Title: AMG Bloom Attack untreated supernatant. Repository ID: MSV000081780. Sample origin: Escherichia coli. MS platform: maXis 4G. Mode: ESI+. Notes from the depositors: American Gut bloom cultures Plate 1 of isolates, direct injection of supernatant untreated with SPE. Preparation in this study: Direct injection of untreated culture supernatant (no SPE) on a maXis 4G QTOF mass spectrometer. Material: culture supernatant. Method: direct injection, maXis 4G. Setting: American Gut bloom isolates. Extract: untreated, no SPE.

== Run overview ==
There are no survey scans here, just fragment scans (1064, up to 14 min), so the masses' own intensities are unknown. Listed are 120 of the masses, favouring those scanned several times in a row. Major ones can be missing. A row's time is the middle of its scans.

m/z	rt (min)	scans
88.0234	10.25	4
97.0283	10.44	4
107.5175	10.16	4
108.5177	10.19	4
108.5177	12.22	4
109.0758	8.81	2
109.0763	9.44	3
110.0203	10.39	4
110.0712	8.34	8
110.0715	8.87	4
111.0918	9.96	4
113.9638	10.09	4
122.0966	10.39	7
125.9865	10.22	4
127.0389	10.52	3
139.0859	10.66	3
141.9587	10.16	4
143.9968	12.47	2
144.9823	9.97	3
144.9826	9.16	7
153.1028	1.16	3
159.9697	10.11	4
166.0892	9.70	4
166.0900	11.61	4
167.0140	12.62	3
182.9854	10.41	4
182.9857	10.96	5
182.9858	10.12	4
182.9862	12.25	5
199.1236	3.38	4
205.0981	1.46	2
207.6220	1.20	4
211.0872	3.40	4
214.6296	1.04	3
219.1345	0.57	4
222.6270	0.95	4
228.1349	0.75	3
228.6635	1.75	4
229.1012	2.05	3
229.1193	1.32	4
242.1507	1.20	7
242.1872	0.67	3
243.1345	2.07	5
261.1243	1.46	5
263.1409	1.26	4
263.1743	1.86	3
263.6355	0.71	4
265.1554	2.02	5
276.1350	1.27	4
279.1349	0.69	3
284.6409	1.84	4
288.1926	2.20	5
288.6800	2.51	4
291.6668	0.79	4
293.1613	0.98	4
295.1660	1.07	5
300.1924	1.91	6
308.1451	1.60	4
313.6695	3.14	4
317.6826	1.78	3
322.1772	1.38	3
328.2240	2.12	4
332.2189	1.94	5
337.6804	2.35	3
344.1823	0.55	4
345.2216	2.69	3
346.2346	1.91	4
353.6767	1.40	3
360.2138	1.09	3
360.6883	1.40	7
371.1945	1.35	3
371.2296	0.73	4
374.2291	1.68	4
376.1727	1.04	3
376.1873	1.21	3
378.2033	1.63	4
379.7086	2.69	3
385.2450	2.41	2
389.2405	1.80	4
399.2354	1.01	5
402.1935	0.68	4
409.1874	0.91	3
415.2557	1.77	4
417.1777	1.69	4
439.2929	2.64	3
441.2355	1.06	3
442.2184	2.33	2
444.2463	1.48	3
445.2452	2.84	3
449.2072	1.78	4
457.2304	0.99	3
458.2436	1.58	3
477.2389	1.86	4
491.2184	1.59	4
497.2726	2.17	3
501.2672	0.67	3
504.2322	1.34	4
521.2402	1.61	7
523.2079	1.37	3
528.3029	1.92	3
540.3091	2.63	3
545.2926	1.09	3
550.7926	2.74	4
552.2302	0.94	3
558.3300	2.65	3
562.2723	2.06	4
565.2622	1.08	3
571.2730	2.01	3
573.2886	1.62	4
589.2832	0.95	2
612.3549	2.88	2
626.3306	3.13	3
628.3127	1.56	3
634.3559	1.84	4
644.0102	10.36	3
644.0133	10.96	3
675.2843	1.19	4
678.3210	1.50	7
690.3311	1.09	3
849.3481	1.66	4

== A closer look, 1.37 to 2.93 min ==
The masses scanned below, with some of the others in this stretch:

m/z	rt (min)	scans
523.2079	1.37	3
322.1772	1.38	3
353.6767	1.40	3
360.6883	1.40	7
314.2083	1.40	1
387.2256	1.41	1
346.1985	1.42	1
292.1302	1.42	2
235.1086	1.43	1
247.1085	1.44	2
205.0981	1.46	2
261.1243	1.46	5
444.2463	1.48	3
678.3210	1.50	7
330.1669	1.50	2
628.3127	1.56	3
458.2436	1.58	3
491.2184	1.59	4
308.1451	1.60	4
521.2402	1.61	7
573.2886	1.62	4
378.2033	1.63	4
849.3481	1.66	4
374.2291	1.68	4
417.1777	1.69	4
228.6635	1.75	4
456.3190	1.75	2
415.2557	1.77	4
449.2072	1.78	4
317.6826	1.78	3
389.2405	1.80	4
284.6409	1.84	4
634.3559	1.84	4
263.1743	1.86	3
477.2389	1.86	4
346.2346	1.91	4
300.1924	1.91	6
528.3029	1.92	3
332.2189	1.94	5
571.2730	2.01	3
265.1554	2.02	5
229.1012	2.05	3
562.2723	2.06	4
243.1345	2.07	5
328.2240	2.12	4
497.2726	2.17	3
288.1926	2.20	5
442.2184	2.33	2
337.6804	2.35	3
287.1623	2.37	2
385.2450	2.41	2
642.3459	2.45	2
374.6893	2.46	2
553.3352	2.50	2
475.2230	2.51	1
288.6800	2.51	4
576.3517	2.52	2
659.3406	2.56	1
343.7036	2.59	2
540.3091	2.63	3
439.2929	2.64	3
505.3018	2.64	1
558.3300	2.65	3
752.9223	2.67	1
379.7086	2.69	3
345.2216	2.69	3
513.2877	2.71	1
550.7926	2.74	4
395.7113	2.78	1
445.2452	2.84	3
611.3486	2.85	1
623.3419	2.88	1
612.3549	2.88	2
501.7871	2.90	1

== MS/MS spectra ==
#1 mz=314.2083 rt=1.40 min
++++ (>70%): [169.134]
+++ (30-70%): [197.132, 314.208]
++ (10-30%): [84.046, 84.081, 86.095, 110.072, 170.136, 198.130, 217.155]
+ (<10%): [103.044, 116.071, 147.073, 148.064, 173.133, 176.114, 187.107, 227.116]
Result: Ion C15H28N3O4+, likely [M+H]+ of C15H27N3O4; structure open. Estimated probability 0.81.
Assigned peaks:
  m/z 84.081 C5H10N+
  m/z 110.072 C5H8N3+
  m/z 116.071 C5H10NO2+
  m/z 169.134 C9H17N2O+
  m/z 173.133 C13H17+
  m/z 187.107 C8H15N2O3+
  m/z 217.155 C10H21N2O3+ loss of C5H7NO
  m/z 314.208 precursor

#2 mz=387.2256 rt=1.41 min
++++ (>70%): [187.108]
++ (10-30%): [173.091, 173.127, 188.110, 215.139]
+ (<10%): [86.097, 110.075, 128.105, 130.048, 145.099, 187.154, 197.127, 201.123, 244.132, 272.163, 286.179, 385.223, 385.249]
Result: Ion C17H31N4O6+, likely [M+H]+ of C17H30N4O6; structure open. This scan alone may not settle the call. Estimated probability 0.91.
Assigned peaks:
  m/z 86.097 C5H12N+
  m/z 173.091 C7H13N2O3+
  m/z 187.108 C8H15N2O3+
  m/z 201.123 C9H17N2O3+
  m/z 215.139 C10H19N2O3+

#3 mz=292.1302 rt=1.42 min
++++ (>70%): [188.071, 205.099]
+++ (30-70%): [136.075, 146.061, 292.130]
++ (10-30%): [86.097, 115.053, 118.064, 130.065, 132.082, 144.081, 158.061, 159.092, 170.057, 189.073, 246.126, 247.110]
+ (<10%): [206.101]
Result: [M+H]+ of C14H17N3O4; probably NC(CO)C(=O)NC(Cc1c[nH]c2ccccc12)C(=O)O or a near isomer. Estimated probability 0.73. Class: Carboxylic acids and derivatives.
Assigned peaks:
  m/z 86.097 C5H12N+
  m/z 118.064 C8H8N+
  m/z 130.065 C9H8N+
  m/z 132.082 C9H10N+
  m/z 136.075 C8H10NO+
  m/z 144.081 C10H10N+
  m/z 158.061 C10H8NO+
  m/z 159.092 C10H11N2+
  m/z 170.057 C8H10O4+•
  m/z 188.071 C11H10NO2+
  m/z 292.130 precursor

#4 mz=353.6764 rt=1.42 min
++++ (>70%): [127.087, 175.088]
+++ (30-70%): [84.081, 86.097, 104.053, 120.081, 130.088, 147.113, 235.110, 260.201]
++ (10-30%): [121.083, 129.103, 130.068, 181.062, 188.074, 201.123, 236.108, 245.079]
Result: Small ions: 147.113 C6H15N2O2+, 129.103 C6H13N2O+, 120.081 C8H10N+, 86.097 C5H12N+, 84.081 C5H10N+. Often a marker: 120.081 (phenylalanine immonium), 86.097 (leucine or isoleucine immonium), 84.081 (lysine or pipecolate immonium); isomers are possible.

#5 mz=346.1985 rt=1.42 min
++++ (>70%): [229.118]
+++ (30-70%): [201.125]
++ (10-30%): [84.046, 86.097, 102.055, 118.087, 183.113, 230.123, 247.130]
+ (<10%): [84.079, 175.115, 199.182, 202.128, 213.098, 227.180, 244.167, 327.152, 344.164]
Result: Best ion formula, uncertain: C15H28N3O6+. This scan alone may not settle the call. Estimated probability 0.82.
Assigned peaks:
  m/z 86.097 C5H12N+
  m/z 102.055 C4H8NO2+
  m/z 118.087 C5H12NO2+
  m/z 183.113 C9H15N2O2+
  m/z 229.118 C10H17N2O4+
  m/z 247.130 C10H19N2O5+ loss of C5H9NO
Possible structures for C15H27N3O6 [M+H]+ (probability):
  Glu-Val-Val, CC(C)C(NC(=O)C(NC(=O)C(N)CCC(=O)O)C(C)C)C(=O)O (10%)
  Val-Glu-Val, CC(C)C(N)C(=O)NC(CCC(=O)O)C(=O)NC(C(=O)O)C(C)C (7%)
  Leu-Asp-Val, CC(C)CC(N)C(=O)NC(CC(=O)O)C(=O)NC(C(=O)O)C(C)C (6%)
  other (77%)

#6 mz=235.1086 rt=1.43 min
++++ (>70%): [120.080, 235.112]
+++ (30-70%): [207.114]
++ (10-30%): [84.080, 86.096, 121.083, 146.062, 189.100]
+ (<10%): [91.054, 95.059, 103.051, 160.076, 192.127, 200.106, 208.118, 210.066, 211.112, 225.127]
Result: Precursor loses CO to 207.114. Small ions: 91.054 C7H7+, 86.096 C5H12N+. Often a marker: 86.096 (leucine or isoleucine immonium); isomers are possible.

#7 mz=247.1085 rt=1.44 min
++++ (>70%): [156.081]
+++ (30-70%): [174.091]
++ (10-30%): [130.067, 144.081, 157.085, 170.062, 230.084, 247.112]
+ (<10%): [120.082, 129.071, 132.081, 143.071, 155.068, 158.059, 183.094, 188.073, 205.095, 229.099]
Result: Tentatively O=C(O)C1Cc2c([nH]c3ccccc23)C(CO)N1 (C13H14N2O3, [M+H]+). This scan alone may not settle the call. Estimated probability 0.58.
Assigned peaks:
  m/z 129.071 C10H9+
  m/z 132.081 C9H10N+
  m/z 143.071 C7H11O3+
  m/z 144.081 C10H10N+
  m/z 156.081 C11H10N+ loss of C2H5NO3
  m/z 174.091 C11H12NO+ loss of C2H3NO2
Possible structures for C13H14N2O3 [M+H]+ (probability):
  O=C(O)C1Cc2c([nH]c3ccccc23)C(CO)N1 (58%)
  Hyrtioreticulin C, CC1NC(C(=O)O)Cc2c[nH]c3ccc(O)c1c23 (8%)
  other (34%)

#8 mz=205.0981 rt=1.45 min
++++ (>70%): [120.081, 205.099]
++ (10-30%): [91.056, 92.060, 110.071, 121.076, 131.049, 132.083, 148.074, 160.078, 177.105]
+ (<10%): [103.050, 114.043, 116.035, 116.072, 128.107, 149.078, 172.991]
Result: Tentative formulas, best first: C11H13N2O2+, score 0.24. Small ions: 128.107 C7H14NO+, 121.076 C7H9N2+, 120.081 C8H10N+. Often a marker: 120.081 (phenylalanine immonium); isomers are possible.

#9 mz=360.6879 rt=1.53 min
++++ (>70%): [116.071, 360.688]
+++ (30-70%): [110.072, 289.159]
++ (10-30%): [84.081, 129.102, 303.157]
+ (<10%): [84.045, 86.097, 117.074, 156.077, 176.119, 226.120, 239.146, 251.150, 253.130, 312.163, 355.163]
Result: Small ions: 116.071 C5H10NO2+, 110.072 C5H8N3+, 86.097 C5H12N+, 84.081 C5H10N+, 84.045 C4H6NO+. Often a marker: 110.072 (histidine immonium); isomers are possible.

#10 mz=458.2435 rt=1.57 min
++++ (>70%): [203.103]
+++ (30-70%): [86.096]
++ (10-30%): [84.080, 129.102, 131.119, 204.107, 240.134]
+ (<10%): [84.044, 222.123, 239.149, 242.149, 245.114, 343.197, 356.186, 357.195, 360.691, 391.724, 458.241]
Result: Small ions: 129.102 C6H13N2O+, 84.080 C5H10N+.

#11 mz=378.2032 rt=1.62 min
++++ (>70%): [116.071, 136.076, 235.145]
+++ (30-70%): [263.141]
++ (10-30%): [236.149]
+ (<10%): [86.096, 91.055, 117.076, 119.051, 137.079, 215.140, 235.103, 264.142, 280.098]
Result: [M+H]+ of C19H27N3O5; probably Tyr-Val-Pro, CC(C)C(NC(=O)C(N)Cc1ccc(O)cc1)C(=O)N1CCCC1C(=O)O or a near isomer. Estimated probability 0.70. Class: Carboxylic acids and derivatives.
Assigned peaks:
  m/z 116.071 C5H10NO2+
  m/z 136.076 C8H10NO+

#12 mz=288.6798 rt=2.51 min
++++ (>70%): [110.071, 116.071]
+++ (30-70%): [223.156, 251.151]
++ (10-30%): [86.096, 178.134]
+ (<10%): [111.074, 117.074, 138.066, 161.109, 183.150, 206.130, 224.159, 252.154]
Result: Small ions: 86.096 C5H12N+. Often a marker: 86.096 (leucine or isoleucine immonium); isomers are possible.

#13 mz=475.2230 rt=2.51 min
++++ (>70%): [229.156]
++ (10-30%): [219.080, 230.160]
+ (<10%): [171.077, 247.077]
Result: Ion formula C20H35N4O7S+; adduct and structure open.

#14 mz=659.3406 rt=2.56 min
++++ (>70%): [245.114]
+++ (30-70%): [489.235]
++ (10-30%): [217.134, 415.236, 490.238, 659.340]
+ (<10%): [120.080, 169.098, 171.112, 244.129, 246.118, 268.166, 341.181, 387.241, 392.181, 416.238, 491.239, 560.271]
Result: [M+H]+ of C32H46N6O9; probably CC(NC(=O)C(N)C(C)C)C(=O)N1CCCC1C(=O)NC(Cc1ccccc1)C(=O)N1CCCC1C(=O)NC(CCC(=O)O)C(=O)O or a near isomer. Estimated probability 0.78. Class: Carboxylic acids and derivatives.
Assigned peaks:
  m/z 120.080 C8H10N+
  m/z 171.112 C8H15N2O2+
  m/z 217.134 C13H17N2O+
  m/z 244.129 C10H18N3O4+
  m/z 245.114 C11H13N6O+
  m/z 268.166 C13H22N3O3+
  m/z 392.181 C19H26N3O6+
  m/z 489.235 C24H33N4O7+
  m/z 659.340 precursor

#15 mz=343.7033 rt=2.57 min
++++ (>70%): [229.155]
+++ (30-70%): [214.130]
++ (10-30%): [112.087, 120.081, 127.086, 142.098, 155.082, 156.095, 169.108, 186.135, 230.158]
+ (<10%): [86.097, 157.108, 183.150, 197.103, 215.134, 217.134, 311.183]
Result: Small ions: 127.086 C6H11N2O+, 120.081 C8H10N+, 112.087 C5H10N3+, 86.097 C5H12N+.

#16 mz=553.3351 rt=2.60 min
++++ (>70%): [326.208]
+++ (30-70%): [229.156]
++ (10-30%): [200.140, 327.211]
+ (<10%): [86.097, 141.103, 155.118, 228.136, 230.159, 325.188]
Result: [M+H]+ of C26H44N6O7; a weak lead is CCC(C)C(NC(=O)C(N)CC(N)=O)C(=O)N1CCCC1C(=O)N1CCCC1C(=O)NC(CC(C)C)C(=O)O or something close to it. Estimated probability 0.52. Class: Polypeptides.
Assigned peaks:
  m/z 86.097 C5H12N+
  m/z 155.118 C8H15N2O+
  m/z 200.140 C9H18N3O2+
  m/z 229.156 C11H21N2O3+
  m/z 325.188 C15H25N4O4+
  m/z 326.208 C16H28N3O4+

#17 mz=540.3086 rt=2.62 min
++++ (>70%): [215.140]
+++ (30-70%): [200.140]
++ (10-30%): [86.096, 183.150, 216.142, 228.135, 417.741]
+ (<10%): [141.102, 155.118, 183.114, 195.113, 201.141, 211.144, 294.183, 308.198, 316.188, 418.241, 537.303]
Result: Small ions: 155.118 C8H15N2O+, 141.102 C7H13N2O+, 86.096 C5H12N+.

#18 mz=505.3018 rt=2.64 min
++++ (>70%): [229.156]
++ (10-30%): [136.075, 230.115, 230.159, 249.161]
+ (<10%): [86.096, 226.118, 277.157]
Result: Ion C26H41N4O6+, likely [M+H]+ of C26H40N4O6; structure open.

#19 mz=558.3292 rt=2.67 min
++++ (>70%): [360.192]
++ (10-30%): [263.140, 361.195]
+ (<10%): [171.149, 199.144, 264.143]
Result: [M+H]+ of C29H43N5O6; probably CC(C)C(N)C(=O)NC(C(=O)N1CCCC1C(=O)N1CCCC1C(=O)NC(Cc1ccccc1)C(=O)O)C(C)C or a near isomer. Estimated probability 0.78. Class: Polypeptides.
Assigned peaks:
  m/z 263.140 C14H19N2O3+
  m/z 360.192 C19H26N3O4+

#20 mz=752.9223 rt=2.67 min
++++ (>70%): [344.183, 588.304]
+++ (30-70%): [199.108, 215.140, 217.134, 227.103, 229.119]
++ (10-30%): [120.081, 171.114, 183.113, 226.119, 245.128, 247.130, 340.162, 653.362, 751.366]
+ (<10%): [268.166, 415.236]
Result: Small ions: 120.081 C8H10N+. Often a marker: 120.081 (phenylalanine immonium); isomers are possible.

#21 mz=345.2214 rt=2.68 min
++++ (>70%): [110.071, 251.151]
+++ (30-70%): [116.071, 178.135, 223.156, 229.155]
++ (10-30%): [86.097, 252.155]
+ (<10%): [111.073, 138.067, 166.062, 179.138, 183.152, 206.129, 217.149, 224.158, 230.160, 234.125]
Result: Reads as magnesium adduct ion (MgC13H34N2O5Na+). Estimated probability 0.51.

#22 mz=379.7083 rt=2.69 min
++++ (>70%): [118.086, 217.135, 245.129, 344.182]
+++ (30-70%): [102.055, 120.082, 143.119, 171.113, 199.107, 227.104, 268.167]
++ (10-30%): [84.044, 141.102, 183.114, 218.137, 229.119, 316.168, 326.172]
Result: Small ions: 118.086 C5H12NO2+, 102.055 C4H8NO2+.

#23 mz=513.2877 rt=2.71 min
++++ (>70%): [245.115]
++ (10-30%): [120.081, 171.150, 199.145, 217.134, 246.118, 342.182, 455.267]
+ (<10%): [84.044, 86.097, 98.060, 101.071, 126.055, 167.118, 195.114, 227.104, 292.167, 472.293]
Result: Small ions: 167.118 C9H15N2O+, 126.055 C6H8NO2+, 120.081 C8H10N+, 86.097 C5H12N+, 84.044 C4H6NO+. Often a marker: 120.081 (phenylalanine immonium); isomers are possible.

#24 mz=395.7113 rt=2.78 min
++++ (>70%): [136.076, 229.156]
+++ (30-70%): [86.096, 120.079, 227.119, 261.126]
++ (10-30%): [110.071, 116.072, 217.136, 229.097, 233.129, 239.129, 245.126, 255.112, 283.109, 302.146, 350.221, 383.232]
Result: Small ions: 136.076 C8H10NO+. Often a marker: 136.076 (tyrosine immonium); isomers are possible.

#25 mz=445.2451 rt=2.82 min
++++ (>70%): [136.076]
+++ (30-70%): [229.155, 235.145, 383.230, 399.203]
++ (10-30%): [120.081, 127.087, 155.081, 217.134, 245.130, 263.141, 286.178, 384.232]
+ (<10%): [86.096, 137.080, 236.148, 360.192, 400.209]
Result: Precursor loses C2H6O to 399.203. Small ions: 155.081 C7H11N2O2+, 136.076 C8H10NO+, 120.081 C8H10N+, 86.096 C5H12N+. Often a marker: 136.076 (tyrosine immonium); isomers are possible.

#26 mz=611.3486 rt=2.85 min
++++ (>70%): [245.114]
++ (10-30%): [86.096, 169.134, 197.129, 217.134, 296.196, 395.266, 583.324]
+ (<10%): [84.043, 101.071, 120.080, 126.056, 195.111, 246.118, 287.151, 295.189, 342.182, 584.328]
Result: Small ions: 101.071 C4H9N2O+, 86.096 C5H12N+.

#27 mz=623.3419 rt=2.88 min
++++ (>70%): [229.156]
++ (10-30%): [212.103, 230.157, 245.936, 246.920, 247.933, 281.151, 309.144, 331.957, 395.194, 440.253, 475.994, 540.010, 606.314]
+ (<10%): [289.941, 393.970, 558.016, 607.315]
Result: Ion C29H47N6O9+, likely [M+H]+ of C29H46N6O9; structure open.

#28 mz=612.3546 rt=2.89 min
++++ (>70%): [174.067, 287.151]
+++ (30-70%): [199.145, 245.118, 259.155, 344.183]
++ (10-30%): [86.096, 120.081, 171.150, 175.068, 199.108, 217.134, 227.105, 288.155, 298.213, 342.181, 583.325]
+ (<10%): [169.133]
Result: Small ions: 120.081 C8H10N+, 86.096 C5H12N+. Often a marker: 120.081 (phenylalanine immonium); isomers are possible.

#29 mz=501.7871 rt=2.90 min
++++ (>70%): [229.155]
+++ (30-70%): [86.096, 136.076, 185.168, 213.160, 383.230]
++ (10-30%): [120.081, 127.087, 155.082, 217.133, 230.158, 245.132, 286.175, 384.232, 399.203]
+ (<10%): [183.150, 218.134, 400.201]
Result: Small ions: 136.076 C8H10NO+, 127.087 C6H11N2O+, 86.096 C5H12N+. Often a marker: 136.076 (tyrosine immonium), 86.096 (leucine or isoleucine immonium); isomers are possible.

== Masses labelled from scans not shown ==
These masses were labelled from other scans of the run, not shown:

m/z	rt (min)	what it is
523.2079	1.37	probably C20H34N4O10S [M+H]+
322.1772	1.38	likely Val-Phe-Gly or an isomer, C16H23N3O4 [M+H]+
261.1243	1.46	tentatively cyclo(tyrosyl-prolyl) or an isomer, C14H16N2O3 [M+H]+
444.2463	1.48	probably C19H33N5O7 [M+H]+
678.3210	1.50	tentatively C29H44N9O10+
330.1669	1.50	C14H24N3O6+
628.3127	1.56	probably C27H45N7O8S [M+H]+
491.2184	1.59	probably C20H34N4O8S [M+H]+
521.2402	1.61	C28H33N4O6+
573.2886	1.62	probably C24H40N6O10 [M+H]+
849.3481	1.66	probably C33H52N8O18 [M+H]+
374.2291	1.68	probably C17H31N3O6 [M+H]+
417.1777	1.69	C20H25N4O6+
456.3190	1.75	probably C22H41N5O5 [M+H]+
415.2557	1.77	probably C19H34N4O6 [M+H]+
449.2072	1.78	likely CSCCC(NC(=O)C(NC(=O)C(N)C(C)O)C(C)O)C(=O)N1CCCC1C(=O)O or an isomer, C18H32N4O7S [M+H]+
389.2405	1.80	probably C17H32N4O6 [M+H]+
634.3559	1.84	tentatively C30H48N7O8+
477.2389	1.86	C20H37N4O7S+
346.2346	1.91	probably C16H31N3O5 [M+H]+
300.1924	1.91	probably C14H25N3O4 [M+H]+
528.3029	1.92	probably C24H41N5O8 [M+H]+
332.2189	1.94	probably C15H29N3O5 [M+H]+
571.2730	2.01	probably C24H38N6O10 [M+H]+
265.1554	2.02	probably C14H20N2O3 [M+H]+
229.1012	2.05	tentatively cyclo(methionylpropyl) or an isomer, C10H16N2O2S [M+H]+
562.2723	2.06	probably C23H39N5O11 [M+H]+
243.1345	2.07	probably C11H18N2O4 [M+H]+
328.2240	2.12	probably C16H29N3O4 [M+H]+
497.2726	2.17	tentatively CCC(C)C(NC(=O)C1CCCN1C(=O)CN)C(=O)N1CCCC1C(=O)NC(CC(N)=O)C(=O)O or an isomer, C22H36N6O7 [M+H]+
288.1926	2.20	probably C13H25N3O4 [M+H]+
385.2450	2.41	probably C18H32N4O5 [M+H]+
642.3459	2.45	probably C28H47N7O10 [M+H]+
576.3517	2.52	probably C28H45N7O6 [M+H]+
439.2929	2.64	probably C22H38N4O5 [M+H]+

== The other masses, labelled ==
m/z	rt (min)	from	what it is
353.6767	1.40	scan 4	unknown
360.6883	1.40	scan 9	unknown
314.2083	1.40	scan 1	probably C15H27N3O4 [M+H]+
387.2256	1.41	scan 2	probably C17H30N4O6 [M+H]+
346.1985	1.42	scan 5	tentatively C15H28N3O6+
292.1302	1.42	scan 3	likely NC(CO)C(=O)NC(Cc1c[nH]c2ccccc12)C(=O)O or an isomer, C14H17N3O4 [M+H]+
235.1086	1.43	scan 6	unknown
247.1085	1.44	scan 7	tentatively O=C(O)C1Cc2c([nH]c3ccccc23)C(CO)N1, C13H14N2O3 [M+H]+
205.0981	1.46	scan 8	unknown
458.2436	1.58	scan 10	unknown
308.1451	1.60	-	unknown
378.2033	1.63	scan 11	likely Tyr-Val-Pro or an isomer, C19H27N3O5 [M+H]+
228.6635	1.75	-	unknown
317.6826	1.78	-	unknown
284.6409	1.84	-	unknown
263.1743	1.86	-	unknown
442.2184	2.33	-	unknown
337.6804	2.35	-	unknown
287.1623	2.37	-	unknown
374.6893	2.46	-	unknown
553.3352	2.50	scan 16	tentatively CCC(C)C(NC(=O)C(N)CC(N)=O)C(=O)N1CCCC1C(=O)N1CCCC1C(=O)NC(CC(C)C)C(=O)O or an isomer, C26H44N6O7 [M+H]+
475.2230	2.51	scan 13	probably C20H35N4O7S+
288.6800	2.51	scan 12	unknown
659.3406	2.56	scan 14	likely CC(NC(=O)C(N)C(C)C)C(=O)N1CCCC1C(=O)NC(Cc1ccccc1)C(=O)N1CCCC1C(=O)NC(CCC(=O)O)C(=O)O or an isomer, C32H46N6O9 [M+H]+
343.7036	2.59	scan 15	unknown
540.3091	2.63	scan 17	unknown
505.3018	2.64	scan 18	probably C26H40N4O6 [M+H]+
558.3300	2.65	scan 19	likely CC(C)C(N)C(=O)NC(C(=O)N1CCCC1C(=O)N1CCCC1C(=O)NC(Cc1ccccc1)C(=O)O)C(C)C or an isomer, C29H43N5O6 [M+H]+
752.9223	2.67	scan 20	unknown
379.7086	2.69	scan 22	unknown
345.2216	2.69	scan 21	probably a magnesium adduct ion
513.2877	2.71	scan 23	unknown
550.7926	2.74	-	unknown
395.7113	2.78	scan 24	unknown
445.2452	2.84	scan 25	unknown
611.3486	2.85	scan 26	unknown
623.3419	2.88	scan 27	probably C29H46N6O9 [M+H]+
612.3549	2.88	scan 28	unknown
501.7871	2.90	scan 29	unknown